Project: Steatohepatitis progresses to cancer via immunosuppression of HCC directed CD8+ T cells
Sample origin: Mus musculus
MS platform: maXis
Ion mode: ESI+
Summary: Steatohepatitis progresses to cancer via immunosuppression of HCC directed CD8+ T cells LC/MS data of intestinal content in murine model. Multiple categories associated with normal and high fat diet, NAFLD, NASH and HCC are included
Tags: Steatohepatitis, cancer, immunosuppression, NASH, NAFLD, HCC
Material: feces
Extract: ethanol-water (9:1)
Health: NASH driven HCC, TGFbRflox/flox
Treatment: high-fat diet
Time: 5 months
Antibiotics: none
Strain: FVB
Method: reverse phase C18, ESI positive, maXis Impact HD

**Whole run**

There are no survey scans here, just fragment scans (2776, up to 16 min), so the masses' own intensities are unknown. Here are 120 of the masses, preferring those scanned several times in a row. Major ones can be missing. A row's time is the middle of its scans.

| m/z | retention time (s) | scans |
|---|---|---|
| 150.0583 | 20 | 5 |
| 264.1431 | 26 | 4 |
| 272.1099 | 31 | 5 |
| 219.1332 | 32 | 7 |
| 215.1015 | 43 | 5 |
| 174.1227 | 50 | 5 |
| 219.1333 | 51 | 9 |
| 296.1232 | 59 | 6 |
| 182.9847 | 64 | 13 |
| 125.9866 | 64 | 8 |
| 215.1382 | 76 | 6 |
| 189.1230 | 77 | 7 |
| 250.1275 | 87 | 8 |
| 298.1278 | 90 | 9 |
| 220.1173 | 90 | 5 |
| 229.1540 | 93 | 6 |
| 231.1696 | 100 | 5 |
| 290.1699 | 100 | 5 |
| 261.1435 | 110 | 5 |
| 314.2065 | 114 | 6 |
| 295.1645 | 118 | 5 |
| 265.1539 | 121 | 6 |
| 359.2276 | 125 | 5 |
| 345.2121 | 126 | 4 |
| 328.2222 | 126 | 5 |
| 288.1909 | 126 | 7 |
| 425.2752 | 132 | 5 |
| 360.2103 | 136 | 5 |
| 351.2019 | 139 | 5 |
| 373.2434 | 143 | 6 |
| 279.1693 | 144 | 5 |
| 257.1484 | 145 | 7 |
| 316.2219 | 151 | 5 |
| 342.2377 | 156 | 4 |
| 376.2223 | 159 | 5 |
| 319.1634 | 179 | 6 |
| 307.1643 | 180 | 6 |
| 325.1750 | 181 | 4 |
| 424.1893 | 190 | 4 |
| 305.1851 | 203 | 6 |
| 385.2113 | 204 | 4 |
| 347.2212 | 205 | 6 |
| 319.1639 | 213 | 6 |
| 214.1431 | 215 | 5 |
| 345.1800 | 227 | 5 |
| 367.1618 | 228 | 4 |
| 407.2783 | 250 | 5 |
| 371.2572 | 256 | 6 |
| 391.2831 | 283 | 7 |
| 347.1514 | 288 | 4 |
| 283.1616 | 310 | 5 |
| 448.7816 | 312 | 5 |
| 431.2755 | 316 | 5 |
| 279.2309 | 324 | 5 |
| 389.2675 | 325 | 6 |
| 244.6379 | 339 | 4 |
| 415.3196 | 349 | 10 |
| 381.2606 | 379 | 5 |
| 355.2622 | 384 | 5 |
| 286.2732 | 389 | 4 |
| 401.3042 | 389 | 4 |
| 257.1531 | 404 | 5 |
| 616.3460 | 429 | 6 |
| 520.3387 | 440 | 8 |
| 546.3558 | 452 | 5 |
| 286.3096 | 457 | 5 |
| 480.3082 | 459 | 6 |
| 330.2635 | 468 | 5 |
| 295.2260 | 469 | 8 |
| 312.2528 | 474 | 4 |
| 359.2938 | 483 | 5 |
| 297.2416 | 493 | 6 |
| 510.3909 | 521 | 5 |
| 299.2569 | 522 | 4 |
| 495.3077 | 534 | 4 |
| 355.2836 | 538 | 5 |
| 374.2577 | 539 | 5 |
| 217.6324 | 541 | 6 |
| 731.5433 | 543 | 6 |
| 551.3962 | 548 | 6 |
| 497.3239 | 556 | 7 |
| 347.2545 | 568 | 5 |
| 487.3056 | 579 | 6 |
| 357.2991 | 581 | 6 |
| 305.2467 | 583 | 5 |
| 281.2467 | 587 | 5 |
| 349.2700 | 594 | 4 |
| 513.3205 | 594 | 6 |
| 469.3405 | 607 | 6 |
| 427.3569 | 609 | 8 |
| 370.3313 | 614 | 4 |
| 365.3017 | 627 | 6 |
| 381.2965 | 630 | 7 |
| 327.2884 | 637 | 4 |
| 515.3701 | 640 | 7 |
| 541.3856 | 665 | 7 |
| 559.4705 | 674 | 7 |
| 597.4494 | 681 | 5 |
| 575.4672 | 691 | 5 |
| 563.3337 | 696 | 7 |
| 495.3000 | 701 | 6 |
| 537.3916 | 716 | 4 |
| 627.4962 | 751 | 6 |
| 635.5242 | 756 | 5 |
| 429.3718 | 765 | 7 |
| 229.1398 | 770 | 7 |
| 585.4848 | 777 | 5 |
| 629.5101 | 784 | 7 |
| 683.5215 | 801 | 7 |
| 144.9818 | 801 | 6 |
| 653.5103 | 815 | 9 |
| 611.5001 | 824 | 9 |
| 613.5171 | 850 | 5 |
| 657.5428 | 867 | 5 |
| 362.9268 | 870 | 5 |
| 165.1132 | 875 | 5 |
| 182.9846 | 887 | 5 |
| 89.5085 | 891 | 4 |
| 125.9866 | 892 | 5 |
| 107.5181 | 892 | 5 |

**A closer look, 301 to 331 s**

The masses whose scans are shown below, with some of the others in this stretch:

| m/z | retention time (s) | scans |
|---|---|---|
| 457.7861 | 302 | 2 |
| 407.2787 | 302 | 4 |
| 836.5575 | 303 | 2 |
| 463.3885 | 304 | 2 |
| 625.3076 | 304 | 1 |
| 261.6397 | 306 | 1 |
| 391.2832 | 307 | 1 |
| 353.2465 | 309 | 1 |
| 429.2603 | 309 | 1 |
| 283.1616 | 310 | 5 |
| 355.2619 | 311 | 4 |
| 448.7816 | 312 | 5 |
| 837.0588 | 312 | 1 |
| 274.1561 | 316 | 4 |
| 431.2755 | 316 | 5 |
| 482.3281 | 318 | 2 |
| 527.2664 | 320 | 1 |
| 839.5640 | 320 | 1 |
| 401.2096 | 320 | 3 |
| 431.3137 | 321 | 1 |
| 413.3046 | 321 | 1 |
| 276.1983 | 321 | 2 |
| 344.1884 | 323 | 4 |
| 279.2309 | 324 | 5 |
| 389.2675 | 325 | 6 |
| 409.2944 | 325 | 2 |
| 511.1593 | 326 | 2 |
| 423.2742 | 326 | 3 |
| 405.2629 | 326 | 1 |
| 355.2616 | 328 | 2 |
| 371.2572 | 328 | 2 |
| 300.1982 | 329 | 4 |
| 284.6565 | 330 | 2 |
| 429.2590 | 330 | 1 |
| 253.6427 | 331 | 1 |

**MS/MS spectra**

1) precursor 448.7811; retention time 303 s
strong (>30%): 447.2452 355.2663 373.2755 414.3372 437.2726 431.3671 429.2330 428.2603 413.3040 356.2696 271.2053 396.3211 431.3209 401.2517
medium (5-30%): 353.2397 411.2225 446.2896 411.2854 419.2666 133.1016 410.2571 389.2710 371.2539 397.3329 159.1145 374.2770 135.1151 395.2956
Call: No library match. No formula scored well. Small ions: 133.1016 C10H13+.

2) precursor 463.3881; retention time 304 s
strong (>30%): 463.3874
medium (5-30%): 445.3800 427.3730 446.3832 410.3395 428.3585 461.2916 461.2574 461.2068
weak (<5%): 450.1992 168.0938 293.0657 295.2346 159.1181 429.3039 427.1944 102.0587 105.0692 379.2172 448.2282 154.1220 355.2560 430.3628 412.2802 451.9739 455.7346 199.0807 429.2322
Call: The ion is C28H51N2O3+.

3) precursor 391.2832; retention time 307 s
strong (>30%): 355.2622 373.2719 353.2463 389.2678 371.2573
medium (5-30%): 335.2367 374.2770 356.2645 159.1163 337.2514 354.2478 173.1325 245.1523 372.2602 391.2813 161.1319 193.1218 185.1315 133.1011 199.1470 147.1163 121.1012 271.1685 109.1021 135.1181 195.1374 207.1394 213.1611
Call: The ion is C24H39O4+. Class: Steroids and steroid derivatives.
Assigned peaks:
  121.1012: C9H13+
  133.1011: C10H13+
  147.1163: C11H15+
  159.1163: C12H15+
  161.1319: C12H17+
  173.1325: C13H17+
  185.1315: C14H17+
  193.1218: C12H17O2+ (loss of C12H22O2)
  195.1374: C12H19O2+ (loss of C12H20O2)
  199.1470: C15H19+ (loss of C9H20O4)
  245.1523: C16H21O2+ (loss of C8H18O2)
  337.2514: C24H33O+ (loss of 3 H2O)
  355.2622: C24H35O2+ (loss of 2 H2O)
  373.2719: C24H37O3+ (loss of H2O)
  391.2813: C24H39O4+ precursor

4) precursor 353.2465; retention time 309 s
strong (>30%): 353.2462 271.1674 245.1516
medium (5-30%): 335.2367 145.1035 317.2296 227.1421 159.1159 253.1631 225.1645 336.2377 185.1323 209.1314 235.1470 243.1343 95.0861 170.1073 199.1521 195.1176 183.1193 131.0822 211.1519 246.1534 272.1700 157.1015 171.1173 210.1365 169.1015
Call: The ion is C24H33O2+. This scan alone may not settle the call.

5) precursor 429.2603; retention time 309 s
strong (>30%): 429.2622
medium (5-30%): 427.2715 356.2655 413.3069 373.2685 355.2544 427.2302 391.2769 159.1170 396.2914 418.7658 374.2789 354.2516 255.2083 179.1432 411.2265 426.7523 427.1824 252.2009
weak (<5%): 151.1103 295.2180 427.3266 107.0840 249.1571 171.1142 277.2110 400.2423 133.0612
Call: Tentative composition C24H38NaO5+. This scan alone may not settle the call.

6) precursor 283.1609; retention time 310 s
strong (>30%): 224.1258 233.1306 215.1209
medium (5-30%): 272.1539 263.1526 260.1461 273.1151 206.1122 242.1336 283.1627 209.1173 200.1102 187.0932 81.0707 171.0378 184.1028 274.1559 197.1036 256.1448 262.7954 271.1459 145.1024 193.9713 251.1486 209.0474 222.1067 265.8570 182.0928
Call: Tentative composition C12H24N2NaO4+. This scan alone may not settle the call. Much of the strong signal is not assigned to this ion.

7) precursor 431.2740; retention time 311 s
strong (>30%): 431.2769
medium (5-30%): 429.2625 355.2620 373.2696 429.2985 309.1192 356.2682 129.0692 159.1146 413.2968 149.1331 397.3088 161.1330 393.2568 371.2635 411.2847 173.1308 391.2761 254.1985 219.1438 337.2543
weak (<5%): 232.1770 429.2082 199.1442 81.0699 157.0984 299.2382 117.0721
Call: Tentative composition C24H40NaO5+. This scan alone may not settle the call.

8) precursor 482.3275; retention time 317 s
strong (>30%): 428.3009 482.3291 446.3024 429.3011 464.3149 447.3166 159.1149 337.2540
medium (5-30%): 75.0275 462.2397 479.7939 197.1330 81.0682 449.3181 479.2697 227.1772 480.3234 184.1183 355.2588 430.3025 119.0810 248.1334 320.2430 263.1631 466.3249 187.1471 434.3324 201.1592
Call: The ion is C27H48NO4S+. This scan alone may not settle the call.

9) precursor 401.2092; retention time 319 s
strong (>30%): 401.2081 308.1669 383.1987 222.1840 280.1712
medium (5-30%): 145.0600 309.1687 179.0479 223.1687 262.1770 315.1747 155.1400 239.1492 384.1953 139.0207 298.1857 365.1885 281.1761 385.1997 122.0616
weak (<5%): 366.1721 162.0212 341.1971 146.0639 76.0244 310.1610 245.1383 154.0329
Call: C19H33N2O5S+; most likely C19H32N2O5S as [M+H]+. No structure assigned.
Assigned peaks:
  139.0207: C7H7OS+
  145.0600: C5H9N2O3+
  162.0212: C5H8NO3S+
  179.0479: C5H11N2O3S+
  222.1840: C14H24NO+ (loss of C5H9NO4S)
  223.1687: C14H23O2+ (loss of C5H10N2O3S)
  308.1669: C17H26NO2S+ (loss of C2H7NO3)
  315.1747: C15H27N2O3S+ (loss of C4H6O2)
  365.1885: C19H29N2O3S+ (loss of 2 H2O)
  366.1721: C19H28NO4S+ (loss of H2O + NH3)
  383.1987: C19H31N2O4S+ (loss of H2O)
  401.2081: C19H33N2O5S+ precursor

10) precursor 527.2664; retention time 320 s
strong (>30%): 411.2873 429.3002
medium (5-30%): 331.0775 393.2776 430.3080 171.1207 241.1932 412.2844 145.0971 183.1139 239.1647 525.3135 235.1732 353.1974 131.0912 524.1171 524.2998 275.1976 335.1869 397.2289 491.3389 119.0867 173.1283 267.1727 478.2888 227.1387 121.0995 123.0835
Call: The ion is C27H43O8S+. This scan alone may not settle the call.

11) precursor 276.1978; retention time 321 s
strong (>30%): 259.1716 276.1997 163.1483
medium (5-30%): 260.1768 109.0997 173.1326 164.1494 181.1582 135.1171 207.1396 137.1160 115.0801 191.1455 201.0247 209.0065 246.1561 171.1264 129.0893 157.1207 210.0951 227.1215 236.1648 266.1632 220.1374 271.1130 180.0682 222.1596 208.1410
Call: Tentative composition C14H30NO2S+. This scan alone may not settle the call.
Assigned peaks:
  135.1171: C10H15+
  163.1483: C12H19+
  181.1582: C12H21O+
  191.1455: C10H23OS+ (loss of C4H7NO)
  259.1716: C14H27O2S+ (loss of NH3)
  276.1997: C14H30NO2S+ precursor

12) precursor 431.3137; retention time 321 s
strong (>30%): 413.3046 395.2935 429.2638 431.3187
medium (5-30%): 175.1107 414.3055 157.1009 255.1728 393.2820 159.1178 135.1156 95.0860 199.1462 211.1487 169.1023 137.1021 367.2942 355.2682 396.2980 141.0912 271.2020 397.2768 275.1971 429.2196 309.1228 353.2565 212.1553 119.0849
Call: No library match. No formula scored well. Mass differences fit H2O to 413.3046, 2 H2O to 395.2935. Small ions: 157.1009 C12H13+, 141.0912 C8H13O2+, 119.0849 C9H11+, 95.0860 C7H11+.

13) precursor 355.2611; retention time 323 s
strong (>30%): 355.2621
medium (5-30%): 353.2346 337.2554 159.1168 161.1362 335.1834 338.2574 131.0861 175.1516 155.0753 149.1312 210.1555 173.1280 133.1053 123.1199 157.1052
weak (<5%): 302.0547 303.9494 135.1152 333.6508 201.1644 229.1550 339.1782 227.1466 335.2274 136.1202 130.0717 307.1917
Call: The ion is C24H35O2+. This scan alone may not settle the call.

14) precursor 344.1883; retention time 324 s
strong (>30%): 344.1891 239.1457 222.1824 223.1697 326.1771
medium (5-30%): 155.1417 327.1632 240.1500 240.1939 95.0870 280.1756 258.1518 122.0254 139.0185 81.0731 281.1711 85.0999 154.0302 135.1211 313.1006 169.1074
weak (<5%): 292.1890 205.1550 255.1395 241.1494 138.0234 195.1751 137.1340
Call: Tentative composition C17H30NO4S+. This scan alone may not settle the call.
Assigned peaks:
  223.1697: C14H23O2+ (loss of C3H7NO2S)
  239.1457: C14H23OS+ (loss of C3H7NO3)
  258.1518: C13H24NO2S+ (loss of C4H6O2)
  292.1890: C17H26NO3+
  326.1771: C17H28NO3S+ (loss of H2O)
  327.1632: C17H27O4S+ (loss of NH3)

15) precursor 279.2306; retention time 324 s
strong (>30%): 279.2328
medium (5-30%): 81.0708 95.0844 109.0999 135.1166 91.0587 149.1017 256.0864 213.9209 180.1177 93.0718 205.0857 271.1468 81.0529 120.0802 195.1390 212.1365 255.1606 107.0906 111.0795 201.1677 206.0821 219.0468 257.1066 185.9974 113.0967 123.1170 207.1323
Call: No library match. No formula scored well. Small ions: 135.1166 C10H15+, 123.1170 C9H15+.

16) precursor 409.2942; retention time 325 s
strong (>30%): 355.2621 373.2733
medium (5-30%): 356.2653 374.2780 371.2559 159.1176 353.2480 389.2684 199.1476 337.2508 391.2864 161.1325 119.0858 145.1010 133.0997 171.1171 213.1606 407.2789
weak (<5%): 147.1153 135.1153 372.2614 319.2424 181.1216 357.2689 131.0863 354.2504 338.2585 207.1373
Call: Level 3: C24H40O5 | [M+H]+ | Muricholic acid or isomer | CC(CCC(=O)O)C1CCC2C3C(O)C(O)C4CC(O)CCC4(C)C3CCC12C Could also be cholic acid (CC(CCC(=O)O)C1CCC2C3C(O)CC4CC(O)CCC4(C)C3CC(O)C12C).
Assigned peaks:
  159.1176: C12H15+
  161.1325: C12H17+
  199.1476: C15H19+
  207.1373: C13H19O2+
  319.2424: C24H31+
  337.2508: C24H33O+
  355.2621: C24H35O2+ (loss of 3 H2O)
  373.2733: C24H37O3+ (loss of 2 H2O)

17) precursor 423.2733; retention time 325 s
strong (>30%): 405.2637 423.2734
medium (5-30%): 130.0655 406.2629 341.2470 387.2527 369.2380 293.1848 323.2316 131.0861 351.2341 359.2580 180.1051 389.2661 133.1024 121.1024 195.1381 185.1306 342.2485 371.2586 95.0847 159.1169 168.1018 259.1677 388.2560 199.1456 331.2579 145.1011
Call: The ion is C24H39O6+. This scan alone may not settle the call.
Assigned peaks:
  95.0847: C7H11+
  131.0861: C10H11+
  145.1011: C11H13+
  159.1169: C12H15+
  195.1381: C12H19O2+
  259.1677: C17H23O2+ (loss of C7H16O4)
  341.2470: C23H33O2+
  359.2580: C23H35O3+ (loss of CH2O2 + H2O)
  387.2527: C24H35O4+ (loss of 2 H2O)
  405.2637: C24H37O5+ (loss of H2O)
  423.2734: C24H39O6+ precursor
Chance of each structure for C24H38O6 [M+H]+:
  COC(=O)CCC(=O)C1CCC2C3C(O)CC4CC(O)CCC4(C)C3CC(O)C12C: 0.11
  not listed: 0.89

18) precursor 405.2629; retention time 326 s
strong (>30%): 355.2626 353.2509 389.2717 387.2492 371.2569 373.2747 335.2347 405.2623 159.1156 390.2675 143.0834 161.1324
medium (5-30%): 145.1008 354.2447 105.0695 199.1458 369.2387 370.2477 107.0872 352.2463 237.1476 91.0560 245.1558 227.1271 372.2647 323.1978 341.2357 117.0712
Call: The ion is C24H37O5+.

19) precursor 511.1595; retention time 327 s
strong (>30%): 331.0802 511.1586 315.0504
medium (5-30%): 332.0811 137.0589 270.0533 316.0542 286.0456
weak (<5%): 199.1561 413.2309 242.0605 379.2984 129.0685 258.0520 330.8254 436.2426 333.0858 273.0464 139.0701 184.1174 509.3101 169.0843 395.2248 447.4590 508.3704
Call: C27H27O10+; most likely C27H26O10 as [M+H]+. No structure assigned.
Assigned peaks:
  137.0589: C8H9O2+
  315.0504: C16H11O7+ (loss of C11H16O3)
  331.0802: C17H15O7+ (loss of C10H12O3)
  511.1586: C27H27O10+ precursor
Chance of each structure for C27H26O10 [M+H]+:
  COc1cc(CC(CO)Oc2c(OC)cc(-c3cc(=O)c4c(O)cc(O)cc4o3)cc2OC)ccc1O: 0.16
  not listed: 0.84

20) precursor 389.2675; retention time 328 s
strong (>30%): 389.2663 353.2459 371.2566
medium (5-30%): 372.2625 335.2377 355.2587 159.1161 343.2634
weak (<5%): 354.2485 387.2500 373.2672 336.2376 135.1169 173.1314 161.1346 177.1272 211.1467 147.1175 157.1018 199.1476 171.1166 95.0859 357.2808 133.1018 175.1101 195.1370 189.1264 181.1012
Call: The ion is C24H37O4+.
Assigned peaks:
  95.0859: C7H11+
  133.1018: C10H13+
  135.1169: C10H15+
  147.1175: C11H15+
  157.1018: C12H13+
  159.1161: C12H15+
  171.1166: C13H15+
  173.1314: C13H17+
  177.1272: C12H17O+
  181.1012: C14H13+
  189.1264: C13H17O+
  195.1370: C12H19O2+ (loss of C12H18O2)
  199.1476: C15H19+ (loss of C9H18O4)
  335.2377: C24H31O+ (loss of 3 H2O)
  343.2634: C23H35O2+ (loss of CH2O2)
  353.2459: C24H33O2+ (loss of 2 H2O)
  371.2566: C24H35O3+ (loss of H2O)
  389.2663: C24H37O4+ precursor
Chance of each structure:
  3beta-Hydroxy-11-oxo-5beta-chol-8-en-24-oic Acid, CC(CCC(=O)O)C1CCC2C3=C(C(=O)CC21C)C1(C)CCC(O)CC1CC3 as [M+H]+: 0.04
  3,12-Diketocholanic acid, CC(CCC(=O)O)C1CCC2C3CCC4CC(=O)CCC4(C)C3CC(=O)C12C as [M+H]+: 0.04
  3beta,7alpha,12alpha-Trihydroxychol-5-en-24-oic Acid, CC(CCC(=O)O)C1CCC2C3C(O)C=C4CC(O)CCC4(C)C3CC(O)C12C as [M+H-H2O]+: 0.03
  not listed: 0.89

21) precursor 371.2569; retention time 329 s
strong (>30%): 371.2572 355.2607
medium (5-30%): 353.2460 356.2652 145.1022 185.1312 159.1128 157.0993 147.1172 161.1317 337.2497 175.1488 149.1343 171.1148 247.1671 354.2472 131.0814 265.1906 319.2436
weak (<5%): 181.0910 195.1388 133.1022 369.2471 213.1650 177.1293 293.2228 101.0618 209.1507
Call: The ion is C24H35O3+.

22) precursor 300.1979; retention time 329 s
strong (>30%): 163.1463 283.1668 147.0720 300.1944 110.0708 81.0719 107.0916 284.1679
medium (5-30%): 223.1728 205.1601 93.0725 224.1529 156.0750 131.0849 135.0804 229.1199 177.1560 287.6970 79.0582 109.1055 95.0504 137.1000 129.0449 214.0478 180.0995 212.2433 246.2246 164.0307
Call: Tentative composition C16H30NO2S+. This scan alone may not settle the call.

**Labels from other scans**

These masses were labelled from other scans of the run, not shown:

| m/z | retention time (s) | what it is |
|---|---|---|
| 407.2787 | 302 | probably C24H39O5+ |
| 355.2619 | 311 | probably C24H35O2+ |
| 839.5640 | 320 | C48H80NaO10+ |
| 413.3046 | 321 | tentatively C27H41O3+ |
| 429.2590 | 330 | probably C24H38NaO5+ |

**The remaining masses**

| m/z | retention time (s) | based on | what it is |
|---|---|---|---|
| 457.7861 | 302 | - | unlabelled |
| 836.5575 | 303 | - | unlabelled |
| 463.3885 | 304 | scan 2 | probably C28H51N2O3+ |
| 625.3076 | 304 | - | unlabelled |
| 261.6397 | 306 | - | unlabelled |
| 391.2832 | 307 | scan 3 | C24H39O4+ |
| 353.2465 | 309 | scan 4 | probably C24H33O2+ |
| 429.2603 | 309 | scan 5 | tentatively C24H38NaO5+ |
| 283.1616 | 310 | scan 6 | tentatively C12H24N2NaO4+ (the spectrum may be mixed) |
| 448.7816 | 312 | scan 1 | unlabelled |
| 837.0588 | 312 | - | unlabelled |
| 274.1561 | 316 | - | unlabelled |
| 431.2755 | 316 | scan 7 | tentatively C24H40NaO5+ |
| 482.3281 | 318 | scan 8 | probably C27H48NO4S+ |
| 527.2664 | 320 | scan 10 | probably C27H43O8S+ |
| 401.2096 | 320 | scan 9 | probably C19H32N2O5S [M+H]+ |
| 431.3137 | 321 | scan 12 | unlabelled |
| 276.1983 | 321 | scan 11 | tentatively C14H30NO2S+ |
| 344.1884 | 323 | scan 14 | tentatively C17H30NO4S+ |
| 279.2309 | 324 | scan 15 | unlabelled |
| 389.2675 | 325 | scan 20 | C24H37O4+ |
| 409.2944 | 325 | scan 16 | tentatively Muricholic acid or an isomer, C24H40O5 [M+H]+ |
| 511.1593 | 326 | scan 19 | probably C27H26O10 [M+H]+ |
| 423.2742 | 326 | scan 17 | probably C24H39O6+ |
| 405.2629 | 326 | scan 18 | probably C24H37O5+ |
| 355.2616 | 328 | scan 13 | probably C24H35O2+ |
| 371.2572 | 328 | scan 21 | probably C24H35O3+ |
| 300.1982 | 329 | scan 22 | tentatively C16H30NO2S+ |
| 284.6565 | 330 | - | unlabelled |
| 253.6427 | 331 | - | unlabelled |